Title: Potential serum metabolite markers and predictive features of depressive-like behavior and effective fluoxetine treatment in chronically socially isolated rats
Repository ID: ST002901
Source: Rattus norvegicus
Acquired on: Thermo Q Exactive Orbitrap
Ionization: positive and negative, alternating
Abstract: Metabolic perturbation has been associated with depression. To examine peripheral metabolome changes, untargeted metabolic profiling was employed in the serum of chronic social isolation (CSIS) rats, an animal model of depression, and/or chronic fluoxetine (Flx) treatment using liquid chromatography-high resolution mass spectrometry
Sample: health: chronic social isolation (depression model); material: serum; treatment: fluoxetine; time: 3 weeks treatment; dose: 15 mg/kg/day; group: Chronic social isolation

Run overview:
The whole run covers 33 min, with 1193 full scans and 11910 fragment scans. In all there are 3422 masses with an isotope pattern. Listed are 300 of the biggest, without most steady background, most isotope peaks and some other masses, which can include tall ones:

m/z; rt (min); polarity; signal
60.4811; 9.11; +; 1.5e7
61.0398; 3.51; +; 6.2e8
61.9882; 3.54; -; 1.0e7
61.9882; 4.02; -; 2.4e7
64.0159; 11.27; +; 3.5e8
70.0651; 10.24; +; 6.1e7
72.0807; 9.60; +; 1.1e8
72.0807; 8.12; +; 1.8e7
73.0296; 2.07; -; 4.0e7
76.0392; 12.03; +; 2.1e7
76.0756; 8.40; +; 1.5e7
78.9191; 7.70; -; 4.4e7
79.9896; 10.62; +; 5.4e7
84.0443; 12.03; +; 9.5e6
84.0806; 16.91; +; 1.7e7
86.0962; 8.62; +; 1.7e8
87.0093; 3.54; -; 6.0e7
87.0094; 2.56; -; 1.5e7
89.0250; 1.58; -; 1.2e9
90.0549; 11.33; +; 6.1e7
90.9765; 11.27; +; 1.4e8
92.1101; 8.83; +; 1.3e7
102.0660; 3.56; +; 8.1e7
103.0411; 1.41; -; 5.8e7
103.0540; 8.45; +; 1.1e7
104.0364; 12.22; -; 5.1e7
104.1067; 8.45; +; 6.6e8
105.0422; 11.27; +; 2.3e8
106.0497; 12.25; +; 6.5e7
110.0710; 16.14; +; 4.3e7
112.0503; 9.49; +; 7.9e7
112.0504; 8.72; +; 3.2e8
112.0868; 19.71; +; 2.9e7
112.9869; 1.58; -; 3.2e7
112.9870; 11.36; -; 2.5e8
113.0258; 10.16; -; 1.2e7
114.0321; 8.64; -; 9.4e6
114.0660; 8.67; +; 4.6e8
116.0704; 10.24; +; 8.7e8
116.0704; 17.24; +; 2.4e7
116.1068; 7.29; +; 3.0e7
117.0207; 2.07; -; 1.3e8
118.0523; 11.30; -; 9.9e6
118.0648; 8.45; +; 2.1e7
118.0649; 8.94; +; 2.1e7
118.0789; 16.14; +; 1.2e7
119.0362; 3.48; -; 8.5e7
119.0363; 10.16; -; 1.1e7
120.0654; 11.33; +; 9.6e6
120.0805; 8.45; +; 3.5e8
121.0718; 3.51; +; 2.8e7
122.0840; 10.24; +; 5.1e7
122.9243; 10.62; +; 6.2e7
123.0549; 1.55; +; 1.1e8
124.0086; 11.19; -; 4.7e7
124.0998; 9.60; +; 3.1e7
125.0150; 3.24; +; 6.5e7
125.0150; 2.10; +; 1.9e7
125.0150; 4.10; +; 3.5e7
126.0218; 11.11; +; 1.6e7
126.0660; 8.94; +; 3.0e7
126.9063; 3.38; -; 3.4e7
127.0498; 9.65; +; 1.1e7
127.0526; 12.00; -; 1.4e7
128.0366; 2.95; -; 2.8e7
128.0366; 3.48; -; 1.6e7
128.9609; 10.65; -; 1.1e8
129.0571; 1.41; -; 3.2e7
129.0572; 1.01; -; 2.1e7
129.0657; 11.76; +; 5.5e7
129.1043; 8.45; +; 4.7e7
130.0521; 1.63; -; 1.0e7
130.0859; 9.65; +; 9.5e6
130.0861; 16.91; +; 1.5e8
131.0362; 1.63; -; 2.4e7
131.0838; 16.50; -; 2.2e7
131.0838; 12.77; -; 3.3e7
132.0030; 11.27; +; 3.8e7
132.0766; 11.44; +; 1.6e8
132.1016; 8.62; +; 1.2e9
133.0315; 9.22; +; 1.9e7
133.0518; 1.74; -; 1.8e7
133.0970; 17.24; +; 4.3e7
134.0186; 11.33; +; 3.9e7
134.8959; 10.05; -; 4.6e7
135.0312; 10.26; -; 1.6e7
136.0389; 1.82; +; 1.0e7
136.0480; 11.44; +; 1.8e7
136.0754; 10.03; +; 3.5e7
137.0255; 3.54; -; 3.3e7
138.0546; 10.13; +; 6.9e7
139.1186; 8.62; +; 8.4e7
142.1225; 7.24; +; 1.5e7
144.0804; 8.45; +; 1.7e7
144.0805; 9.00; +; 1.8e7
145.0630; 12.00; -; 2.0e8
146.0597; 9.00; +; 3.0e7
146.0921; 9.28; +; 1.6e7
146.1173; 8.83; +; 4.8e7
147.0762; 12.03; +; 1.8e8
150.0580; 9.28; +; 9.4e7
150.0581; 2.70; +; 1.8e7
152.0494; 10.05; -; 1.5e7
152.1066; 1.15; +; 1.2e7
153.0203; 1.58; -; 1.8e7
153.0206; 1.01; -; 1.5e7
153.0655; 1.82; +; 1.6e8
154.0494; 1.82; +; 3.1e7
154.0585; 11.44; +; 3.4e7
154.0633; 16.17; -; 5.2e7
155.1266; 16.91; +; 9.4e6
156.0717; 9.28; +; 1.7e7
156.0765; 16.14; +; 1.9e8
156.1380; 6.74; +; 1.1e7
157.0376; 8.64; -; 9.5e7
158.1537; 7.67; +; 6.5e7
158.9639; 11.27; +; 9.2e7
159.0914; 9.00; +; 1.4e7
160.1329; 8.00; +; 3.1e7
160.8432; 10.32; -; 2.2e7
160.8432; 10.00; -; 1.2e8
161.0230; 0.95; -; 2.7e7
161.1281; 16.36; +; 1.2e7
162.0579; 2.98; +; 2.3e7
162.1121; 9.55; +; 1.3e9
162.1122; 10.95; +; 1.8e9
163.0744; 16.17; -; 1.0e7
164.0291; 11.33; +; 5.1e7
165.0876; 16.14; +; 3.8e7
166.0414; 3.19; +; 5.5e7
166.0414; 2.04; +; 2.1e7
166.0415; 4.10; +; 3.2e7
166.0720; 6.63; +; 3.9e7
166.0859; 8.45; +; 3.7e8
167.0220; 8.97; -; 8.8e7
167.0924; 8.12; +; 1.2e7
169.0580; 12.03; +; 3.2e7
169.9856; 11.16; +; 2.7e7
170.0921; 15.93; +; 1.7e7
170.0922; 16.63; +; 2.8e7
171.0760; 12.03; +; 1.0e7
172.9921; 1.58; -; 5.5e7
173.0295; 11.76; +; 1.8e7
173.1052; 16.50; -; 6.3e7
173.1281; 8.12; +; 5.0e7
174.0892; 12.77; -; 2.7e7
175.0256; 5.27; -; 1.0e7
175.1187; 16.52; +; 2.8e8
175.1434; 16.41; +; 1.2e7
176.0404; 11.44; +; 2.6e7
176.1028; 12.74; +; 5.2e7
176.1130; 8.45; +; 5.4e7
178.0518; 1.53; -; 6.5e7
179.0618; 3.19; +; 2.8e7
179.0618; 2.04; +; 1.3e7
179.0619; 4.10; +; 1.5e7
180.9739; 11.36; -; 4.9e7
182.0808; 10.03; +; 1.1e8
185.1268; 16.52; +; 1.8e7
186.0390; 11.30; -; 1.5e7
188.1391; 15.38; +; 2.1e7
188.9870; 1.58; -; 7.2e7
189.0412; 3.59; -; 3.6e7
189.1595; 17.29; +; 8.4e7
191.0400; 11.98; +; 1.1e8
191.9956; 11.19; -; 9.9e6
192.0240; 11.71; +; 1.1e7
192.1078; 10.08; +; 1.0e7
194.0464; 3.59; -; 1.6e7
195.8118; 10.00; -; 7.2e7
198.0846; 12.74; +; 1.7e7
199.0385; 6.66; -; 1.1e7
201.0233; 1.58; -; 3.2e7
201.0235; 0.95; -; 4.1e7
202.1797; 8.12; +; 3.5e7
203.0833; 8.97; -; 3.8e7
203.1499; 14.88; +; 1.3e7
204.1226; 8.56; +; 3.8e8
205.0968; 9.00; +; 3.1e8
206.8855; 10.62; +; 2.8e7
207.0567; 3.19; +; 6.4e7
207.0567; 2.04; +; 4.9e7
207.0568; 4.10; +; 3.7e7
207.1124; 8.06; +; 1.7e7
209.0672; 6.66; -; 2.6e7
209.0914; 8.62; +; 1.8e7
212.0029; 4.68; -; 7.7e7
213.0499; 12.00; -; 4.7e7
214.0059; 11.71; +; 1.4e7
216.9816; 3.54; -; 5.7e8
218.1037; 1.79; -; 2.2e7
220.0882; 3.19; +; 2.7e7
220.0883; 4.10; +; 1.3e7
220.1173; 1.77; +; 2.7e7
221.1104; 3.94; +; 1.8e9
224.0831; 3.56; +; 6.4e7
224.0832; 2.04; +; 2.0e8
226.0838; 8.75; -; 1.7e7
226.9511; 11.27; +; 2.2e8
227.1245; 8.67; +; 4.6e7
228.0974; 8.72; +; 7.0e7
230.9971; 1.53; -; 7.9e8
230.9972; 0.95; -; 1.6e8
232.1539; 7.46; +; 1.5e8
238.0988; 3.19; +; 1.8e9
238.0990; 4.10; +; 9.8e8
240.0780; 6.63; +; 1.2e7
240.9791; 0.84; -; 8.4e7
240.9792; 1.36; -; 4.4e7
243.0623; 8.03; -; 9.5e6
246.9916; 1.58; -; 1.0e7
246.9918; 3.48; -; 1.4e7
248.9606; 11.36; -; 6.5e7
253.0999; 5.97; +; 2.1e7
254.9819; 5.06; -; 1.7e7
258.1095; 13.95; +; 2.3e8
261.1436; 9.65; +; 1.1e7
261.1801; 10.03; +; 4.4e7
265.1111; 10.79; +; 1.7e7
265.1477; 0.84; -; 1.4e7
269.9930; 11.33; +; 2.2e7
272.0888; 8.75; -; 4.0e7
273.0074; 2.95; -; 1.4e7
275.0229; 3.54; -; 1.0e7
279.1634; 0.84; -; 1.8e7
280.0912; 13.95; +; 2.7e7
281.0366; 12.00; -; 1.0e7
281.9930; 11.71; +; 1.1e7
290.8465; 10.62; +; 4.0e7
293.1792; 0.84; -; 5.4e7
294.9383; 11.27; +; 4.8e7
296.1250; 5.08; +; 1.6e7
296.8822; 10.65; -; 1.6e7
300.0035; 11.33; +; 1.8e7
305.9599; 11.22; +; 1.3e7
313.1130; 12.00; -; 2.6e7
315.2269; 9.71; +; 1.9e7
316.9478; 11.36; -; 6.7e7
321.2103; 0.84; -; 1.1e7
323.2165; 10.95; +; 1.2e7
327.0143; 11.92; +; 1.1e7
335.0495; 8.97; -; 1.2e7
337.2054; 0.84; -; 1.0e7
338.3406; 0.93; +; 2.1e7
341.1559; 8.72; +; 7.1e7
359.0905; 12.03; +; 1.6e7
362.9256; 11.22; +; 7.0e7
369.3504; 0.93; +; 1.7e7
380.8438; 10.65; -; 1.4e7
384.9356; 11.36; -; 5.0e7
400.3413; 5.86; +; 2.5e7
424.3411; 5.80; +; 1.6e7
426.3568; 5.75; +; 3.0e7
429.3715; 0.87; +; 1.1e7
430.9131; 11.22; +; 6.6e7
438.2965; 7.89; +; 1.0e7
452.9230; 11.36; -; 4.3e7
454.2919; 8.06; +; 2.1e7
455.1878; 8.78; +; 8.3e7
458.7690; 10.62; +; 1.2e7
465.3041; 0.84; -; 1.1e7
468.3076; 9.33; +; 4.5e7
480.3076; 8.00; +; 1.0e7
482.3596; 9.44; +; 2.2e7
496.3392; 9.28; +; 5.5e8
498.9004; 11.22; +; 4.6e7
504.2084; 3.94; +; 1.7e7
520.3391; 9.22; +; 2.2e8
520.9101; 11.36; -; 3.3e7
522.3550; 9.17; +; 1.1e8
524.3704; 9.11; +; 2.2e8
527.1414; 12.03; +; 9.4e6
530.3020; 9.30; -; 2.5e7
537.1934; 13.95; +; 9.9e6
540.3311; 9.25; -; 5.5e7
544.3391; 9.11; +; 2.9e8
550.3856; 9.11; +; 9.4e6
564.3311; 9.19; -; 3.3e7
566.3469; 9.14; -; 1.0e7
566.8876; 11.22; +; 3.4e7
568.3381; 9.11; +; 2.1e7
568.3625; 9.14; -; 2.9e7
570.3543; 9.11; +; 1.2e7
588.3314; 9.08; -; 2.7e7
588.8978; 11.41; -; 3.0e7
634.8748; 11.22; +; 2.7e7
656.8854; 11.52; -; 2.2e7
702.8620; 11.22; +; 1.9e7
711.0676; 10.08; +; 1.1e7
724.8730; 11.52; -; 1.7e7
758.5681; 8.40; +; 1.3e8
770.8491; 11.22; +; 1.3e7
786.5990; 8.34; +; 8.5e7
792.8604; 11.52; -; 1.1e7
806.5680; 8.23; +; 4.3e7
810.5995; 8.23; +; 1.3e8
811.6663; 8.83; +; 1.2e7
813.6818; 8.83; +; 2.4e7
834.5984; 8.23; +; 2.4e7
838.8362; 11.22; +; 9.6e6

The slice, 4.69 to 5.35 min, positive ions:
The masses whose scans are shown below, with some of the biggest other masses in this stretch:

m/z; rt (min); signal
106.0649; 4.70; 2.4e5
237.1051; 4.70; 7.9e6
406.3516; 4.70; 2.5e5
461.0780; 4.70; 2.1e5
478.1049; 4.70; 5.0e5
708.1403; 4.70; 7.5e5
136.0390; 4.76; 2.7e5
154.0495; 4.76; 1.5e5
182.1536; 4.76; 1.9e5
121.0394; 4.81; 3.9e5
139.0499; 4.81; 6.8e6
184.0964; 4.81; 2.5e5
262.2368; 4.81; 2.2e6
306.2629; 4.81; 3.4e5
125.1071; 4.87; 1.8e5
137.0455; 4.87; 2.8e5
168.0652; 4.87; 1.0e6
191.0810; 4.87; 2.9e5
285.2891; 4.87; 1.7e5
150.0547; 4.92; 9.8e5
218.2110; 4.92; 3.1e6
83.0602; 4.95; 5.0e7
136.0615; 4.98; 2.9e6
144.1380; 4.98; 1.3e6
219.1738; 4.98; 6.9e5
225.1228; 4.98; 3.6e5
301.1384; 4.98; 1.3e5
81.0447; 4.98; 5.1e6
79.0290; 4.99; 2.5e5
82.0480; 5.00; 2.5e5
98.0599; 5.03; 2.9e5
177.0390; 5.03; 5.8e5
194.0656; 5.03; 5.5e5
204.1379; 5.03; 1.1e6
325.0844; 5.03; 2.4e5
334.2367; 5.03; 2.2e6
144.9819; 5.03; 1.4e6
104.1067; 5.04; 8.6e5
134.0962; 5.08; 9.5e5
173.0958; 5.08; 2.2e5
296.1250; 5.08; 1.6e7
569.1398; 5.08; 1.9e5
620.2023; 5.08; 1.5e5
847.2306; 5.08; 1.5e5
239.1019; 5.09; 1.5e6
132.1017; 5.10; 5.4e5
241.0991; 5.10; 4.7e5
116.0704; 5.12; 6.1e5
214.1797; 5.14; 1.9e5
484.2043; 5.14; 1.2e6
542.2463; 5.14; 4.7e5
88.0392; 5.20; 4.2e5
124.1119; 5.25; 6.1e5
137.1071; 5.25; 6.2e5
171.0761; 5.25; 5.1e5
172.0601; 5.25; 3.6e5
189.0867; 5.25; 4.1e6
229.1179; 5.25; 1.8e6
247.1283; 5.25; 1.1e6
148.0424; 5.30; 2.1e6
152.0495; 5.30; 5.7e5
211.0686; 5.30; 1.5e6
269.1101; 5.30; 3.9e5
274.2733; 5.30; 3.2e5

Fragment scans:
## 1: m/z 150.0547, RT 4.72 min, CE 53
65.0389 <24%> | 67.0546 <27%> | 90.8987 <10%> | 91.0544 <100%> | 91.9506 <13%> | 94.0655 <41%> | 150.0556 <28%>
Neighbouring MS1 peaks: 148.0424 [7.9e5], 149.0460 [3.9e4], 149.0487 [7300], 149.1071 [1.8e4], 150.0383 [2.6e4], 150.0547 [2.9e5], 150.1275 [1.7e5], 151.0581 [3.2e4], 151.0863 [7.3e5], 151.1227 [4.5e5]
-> Composition C8H8NO2+; not identified further.
Annotated peaks: 65.0389 C5H5+ (loss of C3H3NO2); 67.0546 C5H7+ (loss of C3HNO2); 91.0544 C7H7+ (loss of CHNO2); 94.0655 C6H8N+ (loss of C2O2); 150.0556 C8H8NO2+ precursor

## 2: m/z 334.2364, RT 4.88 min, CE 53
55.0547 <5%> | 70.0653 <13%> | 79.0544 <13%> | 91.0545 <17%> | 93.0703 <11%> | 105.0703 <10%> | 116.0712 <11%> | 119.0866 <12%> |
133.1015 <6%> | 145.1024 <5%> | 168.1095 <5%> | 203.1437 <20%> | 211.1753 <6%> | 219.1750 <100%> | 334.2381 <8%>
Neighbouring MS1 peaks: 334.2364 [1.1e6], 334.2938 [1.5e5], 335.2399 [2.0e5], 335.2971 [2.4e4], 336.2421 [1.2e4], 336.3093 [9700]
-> C20H32NO3+; most likely C20H31NO3 as [M+H]+. No structure assigned.
Annotated peaks: 55.0547 C4H7+; 70.0653 C4H8N+; 79.0544 C6H7+; 91.0545 C7H7+; 93.0703 C7H9+; 105.0703 C8H9+; 116.0712 C5H10NO2+; 119.0866 C9H11+; 133.1015 C10H13+; 145.1024 C11H13+ (loss of C9H19NO3); 203.1437 C14H19O+ (loss of C6H13NO2); 219.1750 C15H23O+ (loss of C5H9NO2); 334.2381 C20H32NO3+ precursor
Chance of each structure for C20H31NO3 [M+H]+: CC(C)(C)c1cc(CN2CCCC2C(=O)O)cc(C(C)(C)C)c1O (in silico) (0.19); none of these (0.81)

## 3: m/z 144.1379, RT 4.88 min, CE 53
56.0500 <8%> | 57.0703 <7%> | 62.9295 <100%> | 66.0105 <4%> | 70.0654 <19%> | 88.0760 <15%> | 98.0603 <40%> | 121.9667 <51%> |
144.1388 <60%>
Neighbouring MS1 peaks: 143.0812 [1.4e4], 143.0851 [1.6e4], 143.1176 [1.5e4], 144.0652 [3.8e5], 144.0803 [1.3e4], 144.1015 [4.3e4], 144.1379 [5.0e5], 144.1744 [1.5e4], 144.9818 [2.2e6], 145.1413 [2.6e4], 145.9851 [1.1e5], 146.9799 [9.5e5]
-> C8H18NO+; most likely C8H17NO as [M+H]+. No structure assigned. Some main peaks are unassigned, so the spectrum may be mixed.

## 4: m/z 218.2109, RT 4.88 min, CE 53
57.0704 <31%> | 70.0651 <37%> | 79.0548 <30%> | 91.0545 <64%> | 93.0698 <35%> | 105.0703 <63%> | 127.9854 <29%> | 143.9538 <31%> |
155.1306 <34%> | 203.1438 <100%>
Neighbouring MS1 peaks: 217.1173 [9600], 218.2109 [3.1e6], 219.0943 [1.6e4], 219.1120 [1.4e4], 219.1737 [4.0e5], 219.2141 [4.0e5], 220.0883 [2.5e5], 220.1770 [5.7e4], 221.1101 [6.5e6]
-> Composition C12H28NO2+; not identified further.

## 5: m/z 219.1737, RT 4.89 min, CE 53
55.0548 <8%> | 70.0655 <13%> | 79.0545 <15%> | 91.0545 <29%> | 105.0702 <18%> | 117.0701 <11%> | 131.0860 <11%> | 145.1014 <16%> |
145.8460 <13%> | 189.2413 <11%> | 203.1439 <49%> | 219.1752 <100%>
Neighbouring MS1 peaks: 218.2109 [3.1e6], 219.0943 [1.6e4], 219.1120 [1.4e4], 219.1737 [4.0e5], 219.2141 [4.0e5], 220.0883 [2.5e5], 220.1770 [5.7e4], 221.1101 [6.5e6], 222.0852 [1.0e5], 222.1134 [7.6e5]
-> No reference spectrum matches. No confident formula. The spectrum may be mixed.

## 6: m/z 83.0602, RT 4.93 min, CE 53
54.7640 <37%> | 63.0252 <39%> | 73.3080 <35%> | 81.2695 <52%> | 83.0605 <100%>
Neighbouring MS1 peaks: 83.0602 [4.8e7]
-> Composition C4H7N2+; not identified further. This scan alone may not settle the call. Some main peaks are unassigned, so the spectrum may be mixed.

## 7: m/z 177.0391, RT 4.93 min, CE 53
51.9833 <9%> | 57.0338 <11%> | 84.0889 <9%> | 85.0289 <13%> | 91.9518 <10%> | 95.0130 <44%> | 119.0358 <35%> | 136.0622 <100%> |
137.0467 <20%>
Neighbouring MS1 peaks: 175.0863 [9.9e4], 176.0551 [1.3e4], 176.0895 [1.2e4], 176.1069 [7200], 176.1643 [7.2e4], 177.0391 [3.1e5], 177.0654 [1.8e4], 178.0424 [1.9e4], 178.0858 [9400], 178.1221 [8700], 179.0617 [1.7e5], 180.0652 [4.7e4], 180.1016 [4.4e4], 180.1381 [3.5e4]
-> C6H9O6+; most likely C6H8O6 as [M+H]+. No structure assigned. Some main peaks are unassigned, so the spectrum may be mixed.

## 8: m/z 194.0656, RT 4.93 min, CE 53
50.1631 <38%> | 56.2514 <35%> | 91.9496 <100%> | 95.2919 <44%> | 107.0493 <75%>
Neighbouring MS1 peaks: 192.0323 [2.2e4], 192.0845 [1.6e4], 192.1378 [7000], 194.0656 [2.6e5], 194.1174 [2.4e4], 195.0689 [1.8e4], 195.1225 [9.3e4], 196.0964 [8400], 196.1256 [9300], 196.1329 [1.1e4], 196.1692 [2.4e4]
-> Composition C6H12NO6+; not identified further. This ion alone may not settle the call. Some main peaks are unassigned, so the spectrum may be mixed.

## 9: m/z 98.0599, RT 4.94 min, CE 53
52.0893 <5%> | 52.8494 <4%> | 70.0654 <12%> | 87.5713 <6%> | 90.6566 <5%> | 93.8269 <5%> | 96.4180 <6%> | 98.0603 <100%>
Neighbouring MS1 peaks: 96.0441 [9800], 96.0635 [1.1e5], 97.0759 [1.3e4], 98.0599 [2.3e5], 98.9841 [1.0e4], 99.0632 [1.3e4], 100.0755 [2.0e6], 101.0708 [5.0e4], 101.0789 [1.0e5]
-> Composition C5H8NO+; not identified further. This scan alone may not settle the call.

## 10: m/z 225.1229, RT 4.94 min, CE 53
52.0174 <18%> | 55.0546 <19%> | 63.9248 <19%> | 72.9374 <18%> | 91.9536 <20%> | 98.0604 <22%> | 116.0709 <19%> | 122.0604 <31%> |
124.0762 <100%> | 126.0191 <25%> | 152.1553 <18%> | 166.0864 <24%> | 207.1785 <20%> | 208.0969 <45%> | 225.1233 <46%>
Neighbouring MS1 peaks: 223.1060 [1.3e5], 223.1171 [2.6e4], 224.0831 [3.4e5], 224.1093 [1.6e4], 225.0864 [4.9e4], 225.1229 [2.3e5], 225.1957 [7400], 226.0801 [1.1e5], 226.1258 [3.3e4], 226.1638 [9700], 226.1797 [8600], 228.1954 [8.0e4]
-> Composition C11H17N2O3+; not identified further.
Annotated peaks: 52.0174 C3H2N+ (loss of C8H15NO3); 55.0546 C4H7+ (loss of C7H10N2O3); 98.0604 C5H8NO+ (loss of C6H9NO2); 116.0709 C5H10NO2+ (loss of C6H7NO); 122.0604 C7H8NO+ (loss of C4H9NO2); 124.0762 C7H10NO+ (loss of C4H7NO2); 126.0191 C5H4NO3+ (loss of C6H13N); 166.0864 C9H12NO2+ (loss of C2H5NO); 208.0969 C11H14NO3+ (loss of NH3); 225.1233 C11H17N2O3+ precursor

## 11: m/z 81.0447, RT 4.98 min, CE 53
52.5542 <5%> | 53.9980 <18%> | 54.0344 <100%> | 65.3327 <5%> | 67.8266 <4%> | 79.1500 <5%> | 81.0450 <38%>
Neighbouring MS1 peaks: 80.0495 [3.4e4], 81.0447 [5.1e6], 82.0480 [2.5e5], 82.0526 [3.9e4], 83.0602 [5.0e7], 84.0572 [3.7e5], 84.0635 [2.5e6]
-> C4H5N2+; most likely C4H4N2 as [M+H]+. No structure assigned.
Annotated peaks: 54.0344 C3H4N+ (loss of HCN); 81.0450 C4H5N2+ precursor
Chance of each structure for C4H4N2 [M+H]+: Pyrimidine, c1cncnc1 (0.29); Pyridazine, c1ccnnc1 (0.07); Pyrazine, c1cnccn1 (0.07); none of these (0.57)

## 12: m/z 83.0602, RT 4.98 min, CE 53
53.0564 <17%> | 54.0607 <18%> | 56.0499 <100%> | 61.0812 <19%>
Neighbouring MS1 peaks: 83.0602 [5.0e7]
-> C4H7N2+; most likely C4H6N2 as [M+H]+. No structure assigned.
Annotated peaks: 56.0499 C3H6N+ (loss of HCN)
Chance of each structure for C4H6N2 [M+H]+: Fomepizole, Cc1cn[nH]c1 (0.40); 1-Methylimidazole, Cn1ccnc1 (0.12); 4-methylimidazole, Cc1cnc[nH]1 (0.05); none of these (0.43)

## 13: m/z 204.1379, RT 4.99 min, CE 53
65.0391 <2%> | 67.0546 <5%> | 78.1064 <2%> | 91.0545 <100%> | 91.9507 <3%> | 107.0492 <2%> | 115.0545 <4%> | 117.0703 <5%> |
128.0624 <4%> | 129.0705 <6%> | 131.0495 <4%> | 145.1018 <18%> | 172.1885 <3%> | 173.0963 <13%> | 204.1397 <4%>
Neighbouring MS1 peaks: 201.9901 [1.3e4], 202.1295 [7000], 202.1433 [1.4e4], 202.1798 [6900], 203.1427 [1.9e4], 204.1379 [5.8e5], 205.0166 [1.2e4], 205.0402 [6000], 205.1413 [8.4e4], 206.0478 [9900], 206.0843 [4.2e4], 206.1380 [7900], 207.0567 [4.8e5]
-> Composition C13H18NO+; not identified further.
Annotated peaks: 67.0546 C5H7+ (loss of C8H11NO); 91.0545 C7H7+ (loss of C6H11NO); 115.0545 C9H7+ (loss of C4H11NO); 117.0703 C9H9+ (loss of C4H9NO); 129.0705 C10H9+ (loss of C3H9NO); 145.1018 C11H13+ (loss of C2H5NO); 173.0963 C12H13O+ (loss of CH5N); 204.1397 C13H18NO+ precursor

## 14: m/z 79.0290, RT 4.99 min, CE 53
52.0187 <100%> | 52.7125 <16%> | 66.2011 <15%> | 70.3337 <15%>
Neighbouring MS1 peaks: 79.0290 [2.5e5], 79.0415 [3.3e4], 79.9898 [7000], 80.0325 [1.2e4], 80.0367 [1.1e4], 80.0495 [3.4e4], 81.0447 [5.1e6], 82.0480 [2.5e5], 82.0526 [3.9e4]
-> Composition C4H3N2+; not identified further. This scan alone may not settle the call.
Annotated peaks: 52.0187 C3H2N+ (loss of HCN)
Chance of each structure for C4H2N2 [M+H]+: fumaronitrile, N#CC=CC#N (0.10); 2,6-diazabicyclo[2.2.0]hexa-1(6),2,4-triene, c1nc2ncc1-2 (0.03); none of these (0.87)

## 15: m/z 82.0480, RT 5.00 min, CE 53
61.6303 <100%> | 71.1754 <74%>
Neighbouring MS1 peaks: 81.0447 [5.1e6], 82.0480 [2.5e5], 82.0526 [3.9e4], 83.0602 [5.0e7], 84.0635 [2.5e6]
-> Composition C4H5N2+; not identified further. The selected precursor is its M+1 isotope peak.

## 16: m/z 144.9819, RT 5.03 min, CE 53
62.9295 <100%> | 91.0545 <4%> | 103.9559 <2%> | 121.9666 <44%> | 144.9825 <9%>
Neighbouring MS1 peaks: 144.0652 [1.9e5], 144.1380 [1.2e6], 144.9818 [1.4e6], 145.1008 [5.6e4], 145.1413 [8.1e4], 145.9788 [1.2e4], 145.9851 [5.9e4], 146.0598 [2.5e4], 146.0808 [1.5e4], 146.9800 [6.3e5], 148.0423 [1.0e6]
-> Likely inorganic or metal-containing ion.

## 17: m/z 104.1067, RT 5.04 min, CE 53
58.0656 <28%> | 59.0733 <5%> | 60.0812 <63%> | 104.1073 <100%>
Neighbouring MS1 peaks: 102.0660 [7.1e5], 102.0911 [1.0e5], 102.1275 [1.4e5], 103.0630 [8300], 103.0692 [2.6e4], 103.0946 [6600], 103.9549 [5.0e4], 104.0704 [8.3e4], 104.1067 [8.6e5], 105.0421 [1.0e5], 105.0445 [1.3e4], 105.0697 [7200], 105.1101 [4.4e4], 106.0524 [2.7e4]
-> Tentatively Choline, C[N+](C)(C)CCO or a related isomer (C5H14NO, [M]+).
Annotated peaks: 58.0656 C3H8N+ (loss of C2H6O); 60.0812 C3H10N+ (loss of C2H4O); 104.1073 C5H14NO+ precursor
Chance of each structure for C5H14NO [M]+: Choline, C[N+](C)(C)CCO (0.47); none of these (0.53)

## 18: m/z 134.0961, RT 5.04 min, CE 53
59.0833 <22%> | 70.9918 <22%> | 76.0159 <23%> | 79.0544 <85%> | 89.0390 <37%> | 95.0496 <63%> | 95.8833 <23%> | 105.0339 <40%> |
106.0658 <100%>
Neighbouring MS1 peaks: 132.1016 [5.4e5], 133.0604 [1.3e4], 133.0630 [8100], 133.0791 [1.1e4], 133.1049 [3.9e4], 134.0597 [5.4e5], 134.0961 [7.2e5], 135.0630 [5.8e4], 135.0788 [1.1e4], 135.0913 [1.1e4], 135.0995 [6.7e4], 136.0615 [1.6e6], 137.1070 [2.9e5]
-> Composition C9H12N+; not identified further.
Annotated peaks: 79.0544 C6H7+ (loss of C3H5N); 89.0390 C7H5+ (loss of C2H7N); 106.0658 C7H8N+ (loss of C2H4)
Chance of each structure for C9H11N [M+H]+: 1,2,3,4-Tetrahydroquinoline, c1ccc2c(c1)CCCN2 (0.27); none of these (0.73)

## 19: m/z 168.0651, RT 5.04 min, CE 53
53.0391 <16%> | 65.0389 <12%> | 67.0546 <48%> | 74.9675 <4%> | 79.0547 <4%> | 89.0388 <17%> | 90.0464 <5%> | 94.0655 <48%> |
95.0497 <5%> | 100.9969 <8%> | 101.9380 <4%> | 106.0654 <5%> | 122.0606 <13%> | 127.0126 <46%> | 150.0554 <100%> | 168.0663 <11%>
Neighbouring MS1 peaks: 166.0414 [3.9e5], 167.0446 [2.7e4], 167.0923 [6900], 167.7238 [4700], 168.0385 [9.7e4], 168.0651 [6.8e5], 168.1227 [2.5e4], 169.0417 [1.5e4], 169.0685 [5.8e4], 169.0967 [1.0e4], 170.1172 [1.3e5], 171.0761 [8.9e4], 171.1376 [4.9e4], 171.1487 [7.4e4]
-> Tentative: Pyridoxal (C8H9NO3, [M+H]+), c1(CO)cnc(C)c(O)c1C=O, or a close isomer.
Annotated peaks: 53.0391 C4H5+ (loss of C4H5NO3); 65.0389 C5H5+ (loss of C3H5NO3); 67.0546 C5H7+ (loss of C3H3NO3); 79.0547 C6H7+ (loss of C2H3NO3); 94.0655 C6H8N+ (loss of C2H2O3); 95.0497 C6H7O+ (loss of C2H3NO2); 106.0654 C7H8N+ (loss of CH2O3); 122.0606 C7H8NO+ (loss of CH2O2); 150.0554 C8H8NO2+ (loss of H2O); 168.0663 C8H10NO3+ precursor

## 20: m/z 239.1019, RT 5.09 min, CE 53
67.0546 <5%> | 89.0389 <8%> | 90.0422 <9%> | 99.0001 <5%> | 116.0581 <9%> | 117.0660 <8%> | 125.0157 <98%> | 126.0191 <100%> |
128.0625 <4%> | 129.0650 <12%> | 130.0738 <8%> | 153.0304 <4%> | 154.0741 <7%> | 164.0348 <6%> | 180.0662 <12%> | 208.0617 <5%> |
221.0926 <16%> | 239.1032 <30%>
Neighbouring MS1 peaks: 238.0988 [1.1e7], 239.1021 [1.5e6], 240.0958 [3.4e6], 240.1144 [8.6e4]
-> Composition C13H17ClNO+; not identified further. The selected precursor is its M+1 isotope peak.

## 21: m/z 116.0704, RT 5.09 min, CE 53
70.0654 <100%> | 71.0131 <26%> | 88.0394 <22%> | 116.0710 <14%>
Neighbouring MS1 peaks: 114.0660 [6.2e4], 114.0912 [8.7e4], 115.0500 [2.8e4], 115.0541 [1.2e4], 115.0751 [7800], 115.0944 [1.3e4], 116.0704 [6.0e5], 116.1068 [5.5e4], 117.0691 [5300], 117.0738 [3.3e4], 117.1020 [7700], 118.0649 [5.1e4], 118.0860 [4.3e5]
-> C5H10NO2+; most likely C5H9NO2 as [M+H]+. No structure assigned.
Annotated peaks: 70.0654 C4H8N+ (loss of CH2O2); 71.0131 C3H3O2+ (loss of C2H7N); 88.0394 C3H6NO2+ (loss of C2H4); 116.0710 C5H10NO2+ precursor
Chance of each structure for C5H9NO2 [M+H]+: Proline, O=C(O)C1CCCN1 (0.41); none of these (0.59)

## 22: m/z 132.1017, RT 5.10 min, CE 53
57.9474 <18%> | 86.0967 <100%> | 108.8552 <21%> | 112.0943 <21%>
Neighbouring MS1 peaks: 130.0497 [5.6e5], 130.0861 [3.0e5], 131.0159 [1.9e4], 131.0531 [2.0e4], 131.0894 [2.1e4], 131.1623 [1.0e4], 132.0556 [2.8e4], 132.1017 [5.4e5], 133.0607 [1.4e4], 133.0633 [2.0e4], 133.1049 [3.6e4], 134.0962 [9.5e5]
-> C6H14NO2+; most likely C6H13NO2 as [M+H]+. No structure assigned. Class: Carboxylic acids and derivatives.
Annotated peaks: 86.0967 C5H12N+ (loss of CH2O2)
Chance of each structure for C6H13NO2 [M+H]+: Isoleucine, CCC(C)C(N)C(=O)O (0.27); Leucine, CC(C)CC(N)C(=O)O (0.05); none of these (0.68)

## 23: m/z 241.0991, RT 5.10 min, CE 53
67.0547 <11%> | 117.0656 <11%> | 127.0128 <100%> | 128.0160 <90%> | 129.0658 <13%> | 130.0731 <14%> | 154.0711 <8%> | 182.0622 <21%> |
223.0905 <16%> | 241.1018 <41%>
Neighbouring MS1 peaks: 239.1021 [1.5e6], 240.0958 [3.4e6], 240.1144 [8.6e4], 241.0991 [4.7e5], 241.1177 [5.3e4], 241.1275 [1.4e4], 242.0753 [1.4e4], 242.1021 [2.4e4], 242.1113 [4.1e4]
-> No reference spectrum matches. No confident formula. Neutral losses: H2O to 223.0905.

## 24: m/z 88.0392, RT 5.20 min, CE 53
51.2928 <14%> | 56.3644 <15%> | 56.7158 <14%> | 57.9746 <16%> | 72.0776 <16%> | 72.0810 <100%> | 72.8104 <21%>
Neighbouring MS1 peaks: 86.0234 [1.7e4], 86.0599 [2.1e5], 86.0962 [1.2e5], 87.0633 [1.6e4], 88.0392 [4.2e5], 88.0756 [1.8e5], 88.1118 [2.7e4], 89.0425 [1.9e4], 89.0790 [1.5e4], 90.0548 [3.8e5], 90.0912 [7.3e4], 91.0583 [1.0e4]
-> Ion formula probably C3H6NO2+. Some main peaks are unassigned, so the spectrum may be mixed.

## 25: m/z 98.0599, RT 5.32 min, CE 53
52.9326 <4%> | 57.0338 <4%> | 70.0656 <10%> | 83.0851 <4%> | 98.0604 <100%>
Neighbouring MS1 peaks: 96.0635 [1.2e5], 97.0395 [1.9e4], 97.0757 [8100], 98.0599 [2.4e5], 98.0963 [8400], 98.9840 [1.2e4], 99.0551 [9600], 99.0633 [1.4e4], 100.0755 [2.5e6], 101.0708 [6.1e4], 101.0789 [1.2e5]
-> Composition C5H8NO+; not identified further.
Annotated peaks: 57.0338 C3H5O+ (loss of C2H3N); 70.0656 C4H8N+ (loss of CO); 98.0604 C5H8NO+ precursor

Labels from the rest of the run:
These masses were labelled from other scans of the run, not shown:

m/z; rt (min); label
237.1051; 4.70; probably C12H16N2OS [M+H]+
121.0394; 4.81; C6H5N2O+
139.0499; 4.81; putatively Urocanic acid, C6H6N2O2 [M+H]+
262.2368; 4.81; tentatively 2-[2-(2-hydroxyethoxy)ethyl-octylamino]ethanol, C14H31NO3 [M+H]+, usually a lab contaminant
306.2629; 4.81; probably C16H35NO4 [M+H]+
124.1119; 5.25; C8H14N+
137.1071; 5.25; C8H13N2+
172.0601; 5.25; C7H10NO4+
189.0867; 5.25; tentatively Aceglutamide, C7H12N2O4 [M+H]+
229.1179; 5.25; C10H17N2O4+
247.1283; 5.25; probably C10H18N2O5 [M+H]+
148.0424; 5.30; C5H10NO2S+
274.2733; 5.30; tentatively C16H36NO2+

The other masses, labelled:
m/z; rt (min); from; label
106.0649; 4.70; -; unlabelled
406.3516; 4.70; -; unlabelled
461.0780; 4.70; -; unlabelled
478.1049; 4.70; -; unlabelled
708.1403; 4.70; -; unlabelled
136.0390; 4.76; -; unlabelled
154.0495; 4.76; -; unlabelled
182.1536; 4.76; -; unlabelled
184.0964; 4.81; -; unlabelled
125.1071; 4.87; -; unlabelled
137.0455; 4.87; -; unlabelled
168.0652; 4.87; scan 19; tentatively Pyridoxal or an isomer, C8H9NO3 [M+H]+
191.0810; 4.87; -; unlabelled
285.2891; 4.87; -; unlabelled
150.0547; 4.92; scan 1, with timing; probably [M+H-H2O]+ of the molecule that gives 168.0652 (tentatively Pyridoxal or an isomer)
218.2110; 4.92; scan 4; probably C12H28NO2+
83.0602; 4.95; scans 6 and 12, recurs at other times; probably C4H6N2 [M+H]+ (perhaps background, or a peak's tail)
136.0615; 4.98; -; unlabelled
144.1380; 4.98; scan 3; probably C8H17NO [M+H]+ (the spectrum may be mixed)
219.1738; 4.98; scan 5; unlabelled
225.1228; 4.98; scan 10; C11H17N2O3+
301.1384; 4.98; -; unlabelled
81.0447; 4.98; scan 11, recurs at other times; probably C4H4N2 [M+H]+ (perhaps background, or a peak's tail)
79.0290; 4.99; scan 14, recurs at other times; probably C4H3N2+ (perhaps background, or a peak's tail)
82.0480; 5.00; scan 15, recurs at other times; perhaps an isotope peak of C4H5N2+ (perhaps background, or a peak's tail)
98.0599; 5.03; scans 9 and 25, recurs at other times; probably C5H8NO+ (perhaps background, or a peak's tail)
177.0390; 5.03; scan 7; probably C6H8O6 [M+H]+ (the spectrum may be mixed)
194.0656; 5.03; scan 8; probably C6H12NO6+ (the spectrum may be mixed)
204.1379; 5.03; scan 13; C13H18NO+
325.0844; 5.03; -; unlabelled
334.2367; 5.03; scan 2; probably C20H31NO3 [M+H]+
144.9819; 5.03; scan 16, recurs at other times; probably an inorganic or metal-containing ion (perhaps background, or a peak's tail)
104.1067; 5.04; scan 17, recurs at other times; tentatively Choline or an isomer, C5H14NO [M]+ (perhaps background, or a peak's tail)
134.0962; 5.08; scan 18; C9H12N+
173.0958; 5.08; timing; probably an in-source fragment of the molecule that gives 204.1379 (C13H18NO+)
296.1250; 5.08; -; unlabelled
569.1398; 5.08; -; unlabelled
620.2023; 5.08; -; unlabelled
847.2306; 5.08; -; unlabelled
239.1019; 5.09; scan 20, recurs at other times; perhaps an isotope peak of C13H17ClNO+ (perhaps background, or a peak's tail)
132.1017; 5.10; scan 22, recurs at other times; probably C6H13NO2 [M+H]+ (perhaps background, or a peak's tail)
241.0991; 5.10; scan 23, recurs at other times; unlabelled (perhaps background, or a peak's tail)
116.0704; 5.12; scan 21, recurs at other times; probably C5H9NO2 [M+H]+ (perhaps background, or a peak's tail)
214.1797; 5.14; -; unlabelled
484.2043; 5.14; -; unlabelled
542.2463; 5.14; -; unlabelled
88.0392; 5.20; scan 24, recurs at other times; tentatively C3H6NO2+ (the spectrum may be mixed) (perhaps background, or a peak's tail)
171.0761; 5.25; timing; probably [M+H-H2O]+ of the molecule that gives 189.0867 (tentatively Aceglutamide)
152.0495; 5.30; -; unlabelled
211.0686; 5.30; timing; probably [M+Na]+ of the molecule that gives 189.0867 (tentatively Aceglutamide)
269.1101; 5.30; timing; probably [M+Na]+ of the molecule that gives 247.1283 (C10H18N2O5)

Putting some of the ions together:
- At 4.87 min, 2 masses probably come from one molecule, tentatively Pyridoxal or an isomer (C8H9NO3): 168.0652 [M+H]+ and 150.0547 [M+H-H2O]+.
- At 5.25 min, 3 masses probably come from one molecule, tentatively Aceglutamide (C7H12N2O4): 189.0867 [M+H]+, 211.0686 [M+Na]+ and 171.0761 [M+H-H2O]+.
- At 5.25 min, 2 masses probably come from one molecule, C10H18N2O5: 247.1283 [M+H]+ and 269.1101 [M+Na]+.